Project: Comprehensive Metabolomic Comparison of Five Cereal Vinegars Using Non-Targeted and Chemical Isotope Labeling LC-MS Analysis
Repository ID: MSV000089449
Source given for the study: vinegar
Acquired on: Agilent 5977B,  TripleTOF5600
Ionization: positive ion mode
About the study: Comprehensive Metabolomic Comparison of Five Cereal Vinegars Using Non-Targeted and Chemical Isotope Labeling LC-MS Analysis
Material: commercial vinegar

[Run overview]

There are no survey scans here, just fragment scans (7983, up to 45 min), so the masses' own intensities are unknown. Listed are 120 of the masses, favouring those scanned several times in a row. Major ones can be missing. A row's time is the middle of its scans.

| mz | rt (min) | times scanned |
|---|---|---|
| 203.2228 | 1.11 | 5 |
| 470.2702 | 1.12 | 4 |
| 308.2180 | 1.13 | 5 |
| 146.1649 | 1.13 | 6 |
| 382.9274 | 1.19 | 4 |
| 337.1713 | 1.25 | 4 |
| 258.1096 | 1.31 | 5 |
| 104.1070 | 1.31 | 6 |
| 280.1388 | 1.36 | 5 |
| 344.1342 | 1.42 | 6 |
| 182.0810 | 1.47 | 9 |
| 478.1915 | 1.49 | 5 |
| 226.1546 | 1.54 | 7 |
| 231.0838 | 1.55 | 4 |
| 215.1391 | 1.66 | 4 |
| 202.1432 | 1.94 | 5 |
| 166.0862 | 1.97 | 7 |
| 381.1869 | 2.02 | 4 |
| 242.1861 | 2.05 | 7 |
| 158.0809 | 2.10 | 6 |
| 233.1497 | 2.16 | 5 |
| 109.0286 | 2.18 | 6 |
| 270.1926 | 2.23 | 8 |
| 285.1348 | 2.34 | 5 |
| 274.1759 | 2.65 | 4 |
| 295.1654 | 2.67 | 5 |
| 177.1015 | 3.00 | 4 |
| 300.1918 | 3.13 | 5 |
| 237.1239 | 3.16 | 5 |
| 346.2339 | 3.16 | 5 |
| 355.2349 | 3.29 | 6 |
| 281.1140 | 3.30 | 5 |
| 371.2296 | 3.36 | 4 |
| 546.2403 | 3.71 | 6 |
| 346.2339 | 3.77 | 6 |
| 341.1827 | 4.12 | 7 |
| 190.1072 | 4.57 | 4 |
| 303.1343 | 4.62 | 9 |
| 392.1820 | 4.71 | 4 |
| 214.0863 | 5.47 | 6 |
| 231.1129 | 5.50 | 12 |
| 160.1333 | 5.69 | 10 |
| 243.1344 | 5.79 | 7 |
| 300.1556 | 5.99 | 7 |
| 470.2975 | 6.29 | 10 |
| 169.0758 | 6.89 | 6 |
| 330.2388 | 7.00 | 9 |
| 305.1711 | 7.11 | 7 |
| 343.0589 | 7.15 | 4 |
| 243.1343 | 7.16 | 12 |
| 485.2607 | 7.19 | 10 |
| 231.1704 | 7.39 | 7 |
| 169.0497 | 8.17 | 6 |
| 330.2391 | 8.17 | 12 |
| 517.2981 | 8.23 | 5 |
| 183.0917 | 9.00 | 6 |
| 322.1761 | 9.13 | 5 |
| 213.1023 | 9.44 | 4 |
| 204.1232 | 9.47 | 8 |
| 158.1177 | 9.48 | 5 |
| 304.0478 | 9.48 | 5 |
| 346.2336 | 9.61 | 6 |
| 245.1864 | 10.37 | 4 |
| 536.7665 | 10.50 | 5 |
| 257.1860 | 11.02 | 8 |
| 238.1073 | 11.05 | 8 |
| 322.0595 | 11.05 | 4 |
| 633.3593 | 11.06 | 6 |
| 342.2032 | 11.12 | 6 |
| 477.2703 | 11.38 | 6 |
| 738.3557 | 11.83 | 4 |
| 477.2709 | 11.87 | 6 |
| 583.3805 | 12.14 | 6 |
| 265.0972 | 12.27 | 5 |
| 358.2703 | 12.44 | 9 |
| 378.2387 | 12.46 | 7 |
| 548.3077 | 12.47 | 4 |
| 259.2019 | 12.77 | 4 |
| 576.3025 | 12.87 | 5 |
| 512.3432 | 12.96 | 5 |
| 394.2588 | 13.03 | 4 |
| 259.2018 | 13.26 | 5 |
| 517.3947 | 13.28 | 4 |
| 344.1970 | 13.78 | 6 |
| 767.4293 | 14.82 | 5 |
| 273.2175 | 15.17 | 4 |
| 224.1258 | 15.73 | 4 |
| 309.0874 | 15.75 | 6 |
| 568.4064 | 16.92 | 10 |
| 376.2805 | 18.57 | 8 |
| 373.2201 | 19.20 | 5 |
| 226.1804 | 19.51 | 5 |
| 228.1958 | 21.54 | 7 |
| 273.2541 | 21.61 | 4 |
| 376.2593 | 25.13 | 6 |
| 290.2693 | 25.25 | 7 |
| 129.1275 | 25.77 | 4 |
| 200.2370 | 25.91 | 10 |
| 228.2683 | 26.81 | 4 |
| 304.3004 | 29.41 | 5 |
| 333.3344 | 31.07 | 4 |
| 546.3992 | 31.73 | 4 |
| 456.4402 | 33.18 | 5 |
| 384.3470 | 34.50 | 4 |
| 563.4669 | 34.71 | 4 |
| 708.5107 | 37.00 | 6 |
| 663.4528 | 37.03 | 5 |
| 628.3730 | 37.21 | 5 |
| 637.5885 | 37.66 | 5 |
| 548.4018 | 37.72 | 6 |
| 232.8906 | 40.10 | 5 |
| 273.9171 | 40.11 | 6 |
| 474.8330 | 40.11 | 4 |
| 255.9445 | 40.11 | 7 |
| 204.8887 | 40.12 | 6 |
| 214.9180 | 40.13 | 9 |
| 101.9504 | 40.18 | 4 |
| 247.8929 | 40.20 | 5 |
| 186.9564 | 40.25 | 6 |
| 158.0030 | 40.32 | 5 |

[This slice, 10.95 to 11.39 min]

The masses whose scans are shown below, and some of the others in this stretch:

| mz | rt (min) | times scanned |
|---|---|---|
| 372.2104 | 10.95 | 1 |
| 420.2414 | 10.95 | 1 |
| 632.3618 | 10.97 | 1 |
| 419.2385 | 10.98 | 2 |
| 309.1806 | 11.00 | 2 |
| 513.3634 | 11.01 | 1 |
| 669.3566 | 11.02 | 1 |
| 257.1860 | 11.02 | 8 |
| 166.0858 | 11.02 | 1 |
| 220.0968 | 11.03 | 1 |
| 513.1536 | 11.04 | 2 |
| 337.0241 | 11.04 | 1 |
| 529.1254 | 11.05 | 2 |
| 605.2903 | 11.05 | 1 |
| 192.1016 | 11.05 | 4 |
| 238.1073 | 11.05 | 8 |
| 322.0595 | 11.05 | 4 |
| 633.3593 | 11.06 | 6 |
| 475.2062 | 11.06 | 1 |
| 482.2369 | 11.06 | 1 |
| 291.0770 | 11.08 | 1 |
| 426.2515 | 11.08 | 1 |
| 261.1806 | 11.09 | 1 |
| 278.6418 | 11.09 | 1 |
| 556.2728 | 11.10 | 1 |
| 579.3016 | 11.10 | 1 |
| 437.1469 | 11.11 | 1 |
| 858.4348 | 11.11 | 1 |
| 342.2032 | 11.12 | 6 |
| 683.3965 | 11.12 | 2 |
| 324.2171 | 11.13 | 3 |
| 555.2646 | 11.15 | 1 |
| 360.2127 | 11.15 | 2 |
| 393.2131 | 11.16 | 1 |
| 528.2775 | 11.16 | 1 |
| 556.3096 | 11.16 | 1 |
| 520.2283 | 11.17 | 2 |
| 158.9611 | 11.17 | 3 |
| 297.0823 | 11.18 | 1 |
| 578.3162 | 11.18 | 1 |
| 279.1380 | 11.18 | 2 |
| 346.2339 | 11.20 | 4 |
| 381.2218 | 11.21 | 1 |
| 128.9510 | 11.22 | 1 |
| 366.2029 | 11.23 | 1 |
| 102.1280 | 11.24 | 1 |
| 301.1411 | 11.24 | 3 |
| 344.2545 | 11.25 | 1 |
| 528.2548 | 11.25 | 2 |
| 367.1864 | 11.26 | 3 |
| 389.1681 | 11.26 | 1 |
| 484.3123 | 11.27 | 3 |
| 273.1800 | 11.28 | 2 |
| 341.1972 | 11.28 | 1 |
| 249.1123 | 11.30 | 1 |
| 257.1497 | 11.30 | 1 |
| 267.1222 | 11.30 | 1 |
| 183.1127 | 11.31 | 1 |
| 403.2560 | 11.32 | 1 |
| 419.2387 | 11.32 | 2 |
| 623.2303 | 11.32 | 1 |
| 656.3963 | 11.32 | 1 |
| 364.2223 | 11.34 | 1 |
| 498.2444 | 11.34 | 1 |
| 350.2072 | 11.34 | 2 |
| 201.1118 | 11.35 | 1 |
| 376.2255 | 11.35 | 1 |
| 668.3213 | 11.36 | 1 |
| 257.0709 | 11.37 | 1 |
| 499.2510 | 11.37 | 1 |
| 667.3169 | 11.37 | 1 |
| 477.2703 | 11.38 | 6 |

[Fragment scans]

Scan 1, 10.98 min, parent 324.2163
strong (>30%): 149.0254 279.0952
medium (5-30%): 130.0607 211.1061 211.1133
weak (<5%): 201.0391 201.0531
Ion C18H30NO4+, likely [M+NH4]+ of C18H26O4; structure open.

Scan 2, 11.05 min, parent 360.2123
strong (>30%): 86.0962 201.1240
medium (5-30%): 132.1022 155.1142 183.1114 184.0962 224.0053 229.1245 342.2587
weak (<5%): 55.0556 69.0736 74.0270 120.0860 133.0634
Assigned product ions: 201.1240 C9H17N2O3+, 184.0962 C9H14NO3+, 86.0962 C5H12N+. [M+H]+ of C16H29N3O6; a weak lead is Asp-Ile-Ile, CCC(C)C(NC(=O)C(NC(=O)C(N)CC(=O)O)C(C)CC)C(=O)O or something close to it.

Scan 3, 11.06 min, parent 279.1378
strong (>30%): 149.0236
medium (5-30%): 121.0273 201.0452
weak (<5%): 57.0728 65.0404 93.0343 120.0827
Composition C19H19O2+; not identified further. Possibly formed in the source. Much of the strong signal is not assigned to this ion.

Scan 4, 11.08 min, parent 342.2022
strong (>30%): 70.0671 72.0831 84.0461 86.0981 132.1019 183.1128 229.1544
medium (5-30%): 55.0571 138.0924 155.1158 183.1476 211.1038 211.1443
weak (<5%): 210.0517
Ion formula probably C16H28N3O5+. Another ion of the same compound would help confirm this.

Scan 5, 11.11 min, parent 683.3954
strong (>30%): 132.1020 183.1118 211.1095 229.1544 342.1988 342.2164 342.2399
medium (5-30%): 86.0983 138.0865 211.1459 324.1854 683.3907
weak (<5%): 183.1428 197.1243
Fragments: 342.2399 C17H32N3O4+, 229.1544 C11H21N2O3+, 132.1020 C6H14NO2+. Composition C32H55N6O10+; not identified further.

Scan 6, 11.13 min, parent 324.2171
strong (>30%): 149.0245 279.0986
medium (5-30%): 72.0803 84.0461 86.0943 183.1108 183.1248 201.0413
Peaks explained: 149.0245 C8H5O3+, 72.0803 C4H10N+. Ion formula probably C18H30NO4+.

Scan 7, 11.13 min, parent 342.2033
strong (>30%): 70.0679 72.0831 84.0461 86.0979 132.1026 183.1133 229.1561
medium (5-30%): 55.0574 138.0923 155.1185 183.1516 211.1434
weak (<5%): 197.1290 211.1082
Fragments: 229.1561 C11H21N2O3+, 183.1133 C9H15N2O2+. Ion C16H28N3O5+, likely [M+H]+ of C16H27N3O5; structure open.

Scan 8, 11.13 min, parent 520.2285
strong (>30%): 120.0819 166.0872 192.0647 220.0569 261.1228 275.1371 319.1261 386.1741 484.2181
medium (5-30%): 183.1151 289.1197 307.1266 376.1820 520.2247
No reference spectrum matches. Tentative formulas, best first: C23H39NO10P+ 0.10. Low-mass fragments fit 120.0819 C8H10N+.

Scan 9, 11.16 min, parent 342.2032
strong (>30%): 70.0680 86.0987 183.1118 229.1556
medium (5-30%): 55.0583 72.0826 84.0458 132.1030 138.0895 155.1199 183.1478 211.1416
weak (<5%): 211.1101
Composition C16H28N3O5+; not identified further. This scan alone may not settle the call.

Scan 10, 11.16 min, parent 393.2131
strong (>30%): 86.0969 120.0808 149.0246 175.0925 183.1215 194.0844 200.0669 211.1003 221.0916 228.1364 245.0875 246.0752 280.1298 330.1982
Assigned product ions: 200.0669 C7H10N3O4+, 86.0969 C5H12N+. Ion C19H29N4O5+, likely [M+H]+ of C19H28N4O5; structure open.
Structure candidates for C19H28N4O5 [M+H]+, most likely first:
  7% Ile-Asn-Phe, CCC(C)C(N)C(=O)NC(CC(N)=O)C(=O)NC(Cc1ccccc1)C(=O)O
  6% Leu-Asn-Phe, CC(C)CC(N)C(=O)NC(CC(N)=O)C(=O)NC(Cc1ccccc1)C(=O)O
  87% none of these

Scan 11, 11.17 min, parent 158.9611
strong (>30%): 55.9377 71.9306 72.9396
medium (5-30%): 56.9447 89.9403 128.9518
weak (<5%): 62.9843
Reads as inorganic or metal-containing ion.

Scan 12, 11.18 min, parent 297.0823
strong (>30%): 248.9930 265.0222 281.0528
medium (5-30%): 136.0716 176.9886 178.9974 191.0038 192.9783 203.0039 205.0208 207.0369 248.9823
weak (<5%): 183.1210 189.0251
Reads as siloxane background ion.

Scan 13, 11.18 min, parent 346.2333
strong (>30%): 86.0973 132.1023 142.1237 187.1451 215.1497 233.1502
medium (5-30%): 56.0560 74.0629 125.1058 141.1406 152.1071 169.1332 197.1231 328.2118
Assigned product ions: 233.1502 C10H21N2O4+, 187.1451 C9H19N2O2+, 86.0973 C5H12N+. [M+H]+ of C16H31N3O5; a weak lead is Thr-Leu-Ile, CCC(C)C(NC(=O)C(CC(C)C)NC(=O)C(N)C(C)O)C(=O)O or something close to it.

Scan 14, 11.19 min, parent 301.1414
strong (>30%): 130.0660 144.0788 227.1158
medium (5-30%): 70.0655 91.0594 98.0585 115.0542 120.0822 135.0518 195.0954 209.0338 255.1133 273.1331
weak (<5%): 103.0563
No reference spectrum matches. No formula scored well. Low-mass fragments fit 130.0660 C9H8N+, 120.0822 C8H10N+, 115.0542 C9H7+, 70.0655 C4H8N+.

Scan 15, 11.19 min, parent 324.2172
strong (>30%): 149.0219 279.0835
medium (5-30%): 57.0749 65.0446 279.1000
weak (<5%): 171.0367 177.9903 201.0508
Ion formula probably C18H30NO4+. This scan alone may not settle the call.

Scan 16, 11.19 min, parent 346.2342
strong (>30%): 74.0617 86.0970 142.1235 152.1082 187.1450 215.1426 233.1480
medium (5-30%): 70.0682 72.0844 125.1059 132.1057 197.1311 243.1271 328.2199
[M+H]+ of C16H31N3O5; a weak lead is Thr-Leu-Ile, CCC(C)C(NC(=O)C(CC(C)C)NC(=O)C(N)C(C)O)C(=O)O or something close to it. This scan alone may not settle the call.

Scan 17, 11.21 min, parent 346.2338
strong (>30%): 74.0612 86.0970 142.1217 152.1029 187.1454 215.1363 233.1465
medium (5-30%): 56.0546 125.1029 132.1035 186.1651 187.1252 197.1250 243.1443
Composition C16H32N3O5+; not identified further. This scan alone may not settle the call.

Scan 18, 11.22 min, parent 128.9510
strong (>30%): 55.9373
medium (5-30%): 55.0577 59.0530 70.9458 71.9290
Reads as inorganic or metal-containing ion.

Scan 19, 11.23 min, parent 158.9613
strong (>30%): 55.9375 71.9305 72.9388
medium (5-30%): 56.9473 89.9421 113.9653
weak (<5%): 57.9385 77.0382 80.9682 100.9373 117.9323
Reads as salt cluster ion.

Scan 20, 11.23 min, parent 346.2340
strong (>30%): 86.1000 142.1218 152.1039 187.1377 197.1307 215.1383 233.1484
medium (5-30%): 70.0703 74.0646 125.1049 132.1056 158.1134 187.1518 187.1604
Composition C16H32N3O5+; not identified further. This scan alone may not settle the call.

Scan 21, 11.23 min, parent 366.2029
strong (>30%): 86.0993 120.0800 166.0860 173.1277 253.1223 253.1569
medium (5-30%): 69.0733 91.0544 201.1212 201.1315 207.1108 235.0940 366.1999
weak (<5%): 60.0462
Peaks explained: 253.1569 C13H21N2O3+, 253.1223 C17H17O2+, 173.1277 C8H17N2O2+, 166.0860 C9H12NO2+, 120.0800 C8H10N+, 91.0544 C7H7+. Ion C18H28N3O5+, likely [M+H]+ of C18H27N3O5; structure open. Likely class: Polypeptides.
Structure candidates for C18H27N3O5 [M+H]+, most likely first:
  50% Ile-Ser-Phe, CCC(C)C(N)C(=O)NC(CO)C(=O)NC(Cc1ccccc1)C(=O)O
  12% Leu-Ser-Phe, CC(C)CC(N)C(=O)NC(CO)C(=O)NC(Cc1ccccc1)C(=O)O
  38% none of these

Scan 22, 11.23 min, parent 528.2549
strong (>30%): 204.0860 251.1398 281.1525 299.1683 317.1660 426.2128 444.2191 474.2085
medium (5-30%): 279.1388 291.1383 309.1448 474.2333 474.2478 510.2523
Ion C24H38N3O10+, likely [M+H]+ of C24H37N3O10; structure open. This scan alone may not settle the call.

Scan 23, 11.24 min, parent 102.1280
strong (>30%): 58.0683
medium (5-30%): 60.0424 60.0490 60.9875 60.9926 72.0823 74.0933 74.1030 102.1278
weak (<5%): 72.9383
Ion formula probably C6H16N+. The call may need more than this one scan. Much of the strong signal is not assigned to this ion.

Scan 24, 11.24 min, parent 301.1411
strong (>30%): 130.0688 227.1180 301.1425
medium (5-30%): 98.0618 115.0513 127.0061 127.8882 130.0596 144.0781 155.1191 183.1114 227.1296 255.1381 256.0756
Composition C16H22NaO4+; not identified further. Another ion of the same compound would help confirm this.

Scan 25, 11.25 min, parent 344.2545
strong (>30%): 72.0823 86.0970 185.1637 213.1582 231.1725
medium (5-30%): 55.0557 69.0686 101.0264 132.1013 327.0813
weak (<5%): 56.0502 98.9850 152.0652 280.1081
Ion formula probably C17H34N3O4+. The call may need more than this one scan.

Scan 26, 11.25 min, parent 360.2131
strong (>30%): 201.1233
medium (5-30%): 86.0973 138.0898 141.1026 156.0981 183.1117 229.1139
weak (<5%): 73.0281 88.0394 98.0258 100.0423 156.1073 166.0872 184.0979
Ion C16H30N3O6+, likely [M+H]+ of C16H29N3O6; structure open. This scan alone may not settle the call.
Structure candidates for C16H29N3O6 [M+H]+, most likely first:
  10% Asp-Ile-Ile, CCC(C)C(NC(=O)C(NC(=O)C(N)CC(=O)O)C(C)CC)C(=O)O
  7% Asp-Leu-Ile, CCC(C)C(NC(=O)C(CC(C)C)NC(=O)C(N)CC(=O)O)C(=O)O
  7% Asp-Leu-Leu, CC(C)CC(NC(=O)C(CC(C)C)NC(=O)C(N)CC(=O)O)C(=O)O
  7% Asp-Ile-Leu, CCC(C)C(NC(=O)C(N)CC(=O)O)C(=O)NC(CC(C)C)C(=O)O
  69% none of these

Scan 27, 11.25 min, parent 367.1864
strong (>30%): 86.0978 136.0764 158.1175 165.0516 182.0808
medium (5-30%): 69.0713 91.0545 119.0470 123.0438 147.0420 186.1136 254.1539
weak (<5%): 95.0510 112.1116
Assigned product ions: 182.0808 C9H12NO3+, 165.0516 C4H9N2O5+, 158.1175 C8H16NO2+, 136.0764 C8H10NO+, 123.0438 C7H7O2+, 86.0978 C5H12N+. Ion C18H27N2O6+, likely [M+H]+ of C18H26N2O6; structure open.
Structure candidates for C18H26N2O6 [M+H]+, most likely first:
  8% CCC(C)C(NC(=O)C(C)O)C(=O)NC(Cc1ccc(O)cc1)C(=O)O (in silico)
  4% CC(C)CC(NC(=O)C(C)O)C(=O)NC(Cc1ccc(O)cc1)C(=O)O (in silico)
  88% none of these

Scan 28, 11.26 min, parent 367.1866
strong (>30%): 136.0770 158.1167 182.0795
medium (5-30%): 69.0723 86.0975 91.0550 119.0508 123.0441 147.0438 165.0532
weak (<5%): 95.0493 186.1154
Fragment formulas: 158.1167 C8H16NO2+, 136.0770 C8H10NO+, 86.0975 C5H12N+. Ion C18H27N2O6+, likely [M+H]+ of C18H26N2O6; structure open.
Structure candidates for C18H26N2O6 [M+H]+, most likely first:
  8% CCC(C)C(NC(=O)C(C)O)C(=O)NC(Cc1ccc(O)cc1)C(=O)O (in silico)
  4% CC(C)CC(NC(=O)C(C)O)C(=O)NC(Cc1ccc(O)cc1)C(=O)O (in silico)
  88% none of these

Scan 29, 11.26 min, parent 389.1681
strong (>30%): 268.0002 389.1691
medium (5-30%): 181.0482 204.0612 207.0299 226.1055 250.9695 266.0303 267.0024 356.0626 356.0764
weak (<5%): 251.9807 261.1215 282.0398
Comes out with scan 27, and the two masses fit one molecule, C18H26N2O6, as [M+H]+ there and [M+Na]+ here. The ion is then C18H26N2NaO6+.

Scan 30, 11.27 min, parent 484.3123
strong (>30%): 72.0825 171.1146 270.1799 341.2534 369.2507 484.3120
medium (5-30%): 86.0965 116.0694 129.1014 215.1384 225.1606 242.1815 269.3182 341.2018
Ion C23H42N5O6+, likely [M+H]+ of C23H41N5O6; structure open.

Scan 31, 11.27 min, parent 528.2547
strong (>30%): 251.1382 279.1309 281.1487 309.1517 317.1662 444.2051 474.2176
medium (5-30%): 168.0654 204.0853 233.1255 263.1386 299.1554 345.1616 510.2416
Ion C24H38N3O10+, likely [M+H]+ of C24H37N3O10; structure open. This scan alone may not settle the call.

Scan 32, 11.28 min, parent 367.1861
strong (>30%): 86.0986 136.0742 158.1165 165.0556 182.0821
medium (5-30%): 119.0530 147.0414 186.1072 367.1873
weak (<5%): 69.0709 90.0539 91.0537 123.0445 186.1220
Fragment formulas: 182.0821 C9H12NO3+, 165.0556 C9H9O3+. Ion C18H27N2O6+, likely [M+H]+ of C18H26N2O6; structure open.

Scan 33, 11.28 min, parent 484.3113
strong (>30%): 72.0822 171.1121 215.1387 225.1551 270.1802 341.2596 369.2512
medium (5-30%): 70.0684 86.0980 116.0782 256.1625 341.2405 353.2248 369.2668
Fragments: 369.2512 C18H33N4O4+, 341.2596 C22H33N2O+, 270.1802 C13H24N3O3+, 225.1551 C7H21N4O4+. Ion C23H42N5O6+, likely [M+H]+ of C23H41N5O6; structure open.

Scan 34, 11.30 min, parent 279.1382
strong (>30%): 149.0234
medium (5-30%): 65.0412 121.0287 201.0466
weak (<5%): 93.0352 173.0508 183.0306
Ion formula probably C19H19O2+. The call may need more than this one scan. Much of the strong signal is not assigned to this ion.

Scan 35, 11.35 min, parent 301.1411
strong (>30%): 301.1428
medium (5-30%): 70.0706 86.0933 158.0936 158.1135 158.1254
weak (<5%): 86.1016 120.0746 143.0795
Ion formula probably C18H21O4+. Possibly formed in the source.

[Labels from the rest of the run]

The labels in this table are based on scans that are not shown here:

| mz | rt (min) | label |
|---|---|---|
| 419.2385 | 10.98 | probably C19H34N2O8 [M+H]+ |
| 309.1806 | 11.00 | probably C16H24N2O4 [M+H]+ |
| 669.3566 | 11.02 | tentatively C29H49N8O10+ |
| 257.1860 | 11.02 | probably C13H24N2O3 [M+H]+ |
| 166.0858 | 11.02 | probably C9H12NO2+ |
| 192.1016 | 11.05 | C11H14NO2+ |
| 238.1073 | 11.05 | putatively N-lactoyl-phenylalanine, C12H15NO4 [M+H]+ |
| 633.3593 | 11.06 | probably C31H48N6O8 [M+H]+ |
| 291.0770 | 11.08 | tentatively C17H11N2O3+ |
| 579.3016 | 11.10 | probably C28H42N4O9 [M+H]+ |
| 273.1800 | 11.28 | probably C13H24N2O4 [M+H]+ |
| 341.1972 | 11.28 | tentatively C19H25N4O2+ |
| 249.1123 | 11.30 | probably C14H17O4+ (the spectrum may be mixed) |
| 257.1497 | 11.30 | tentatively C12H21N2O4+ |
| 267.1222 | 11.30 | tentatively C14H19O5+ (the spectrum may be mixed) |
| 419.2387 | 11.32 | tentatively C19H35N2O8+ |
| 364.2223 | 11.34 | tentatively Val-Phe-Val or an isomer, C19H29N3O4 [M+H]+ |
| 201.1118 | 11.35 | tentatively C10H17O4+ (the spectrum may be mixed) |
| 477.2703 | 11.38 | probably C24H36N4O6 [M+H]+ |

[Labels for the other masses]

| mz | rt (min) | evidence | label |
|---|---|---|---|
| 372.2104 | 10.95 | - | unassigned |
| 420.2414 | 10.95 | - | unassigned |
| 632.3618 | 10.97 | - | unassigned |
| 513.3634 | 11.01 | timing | probably [2M+H]+ of the molecule that gives 257.1860 (C13H24N2O3) |
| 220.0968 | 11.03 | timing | probably [M+H-H2O]+ of the molecule that gives 238.1073 (putatively N-lactoyl-phenylalanine) |
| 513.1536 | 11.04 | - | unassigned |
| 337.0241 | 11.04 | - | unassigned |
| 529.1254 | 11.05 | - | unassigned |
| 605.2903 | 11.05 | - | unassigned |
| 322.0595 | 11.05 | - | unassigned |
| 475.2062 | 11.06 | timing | probably [2M+H]+ of the molecule that gives 238.1073 (putatively N-lactoyl-phenylalanine) |
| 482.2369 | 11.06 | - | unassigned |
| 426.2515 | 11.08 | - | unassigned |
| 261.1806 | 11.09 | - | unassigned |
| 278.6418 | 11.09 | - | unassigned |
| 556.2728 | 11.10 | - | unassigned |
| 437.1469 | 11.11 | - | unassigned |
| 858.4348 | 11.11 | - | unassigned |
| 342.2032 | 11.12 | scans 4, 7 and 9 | probably C16H27N3O5 [M+H]+ |
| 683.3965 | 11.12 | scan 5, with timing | probably [2M+H]+ of the molecule that gives 342.2032 (C16H27N3O5) |
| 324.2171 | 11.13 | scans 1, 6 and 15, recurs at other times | probably C18H26O4 [M+NH4]+ (perhaps background, or a peak's tail) |
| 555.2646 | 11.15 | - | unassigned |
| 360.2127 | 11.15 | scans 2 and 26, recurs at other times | tentatively Asp-Ile-Ile or an isomer, C16H29N3O6 [M+H]+ (perhaps background, or a peak's tail) |
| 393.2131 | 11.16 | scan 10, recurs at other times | probably C19H28N4O5 [M+H]+ (perhaps background, or a peak's tail) |
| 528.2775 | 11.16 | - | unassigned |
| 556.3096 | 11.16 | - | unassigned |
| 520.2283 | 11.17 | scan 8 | unassigned |
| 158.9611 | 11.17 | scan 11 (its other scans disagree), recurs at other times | probably an inorganic or metal-containing ion (perhaps background, or a peak's tail) |
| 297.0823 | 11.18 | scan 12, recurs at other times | probably a siloxane background ion (perhaps background, or a peak's tail) |
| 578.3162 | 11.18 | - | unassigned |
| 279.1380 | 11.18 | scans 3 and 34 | probably C19H19O2+ (the spectrum may be mixed) |
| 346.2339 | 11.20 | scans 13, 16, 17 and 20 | tentatively Thr-Leu-Ile or an isomer, C16H31N3O5 [M+H]+ |
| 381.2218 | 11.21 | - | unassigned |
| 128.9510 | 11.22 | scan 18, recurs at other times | probably an inorganic or metal-containing ion (perhaps background, or a peak's tail) |
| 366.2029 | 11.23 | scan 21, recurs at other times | probably C18H27N3O5 [M+H]+ (perhaps background, or a peak's tail) |
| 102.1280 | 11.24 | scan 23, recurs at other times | tentatively C6H16N+ (the spectrum may be mixed) (perhaps background, or a peak's tail) |
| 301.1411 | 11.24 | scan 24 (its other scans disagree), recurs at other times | probably C16H22NaO4+ (perhaps background, or a peak's tail) |
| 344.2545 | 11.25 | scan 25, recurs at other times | tentatively C17H34N3O4+ (perhaps background, or a peak's tail) |
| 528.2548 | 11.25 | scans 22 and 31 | probably C24H37N3O10 [M+H]+ |
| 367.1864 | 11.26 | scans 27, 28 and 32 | probably C18H26N2O6 [M+H]+ |
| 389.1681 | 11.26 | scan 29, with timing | probably [M+Na]+ of the molecule that gives 367.1864 (C18H26N2O6) |
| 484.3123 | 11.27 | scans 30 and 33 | probably C23H41N5O6 [M+H]+ |
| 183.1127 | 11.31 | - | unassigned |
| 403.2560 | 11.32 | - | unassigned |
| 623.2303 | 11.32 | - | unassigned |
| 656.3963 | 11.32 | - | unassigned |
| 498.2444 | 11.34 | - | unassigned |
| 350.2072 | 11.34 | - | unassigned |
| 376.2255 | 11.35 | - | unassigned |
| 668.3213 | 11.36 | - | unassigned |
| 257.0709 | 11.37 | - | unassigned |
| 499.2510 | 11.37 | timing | probably [M+Na]+ of the molecule that gives 477.2703 (C24H36N4O6) |
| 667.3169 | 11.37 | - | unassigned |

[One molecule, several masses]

- At 11.02 min, 2 masses probably come from one molecule, C13H24N2O3: 257.1860 [M+H]+ and 513.3634 [2M+H]+.
- At 11.05 min, 3 masses probably come from one molecule, putatively N-lactoyl-phenylalanine (C12H15NO4): 238.1073 [M+H]+, 220.0968 [M+H-H2O]+ and 475.2062 [2M+H]+.
- At 11.12 min, 2 masses probably come from one molecule, C16H27N3O5: 342.2032 [M+H]+ and 683.3965 [2M+H]+.
- At 11.26 min, 2 masses probably come from one molecule, C18H26N2O6: 367.1864 [M+H]+ and 389.1681 [M+Na]+.
- At 11.38 min, 2 masses probably come from one molecule, C24H36N4O6: 477.2703 [M+H]+ and 499.2510 [M+Na]+.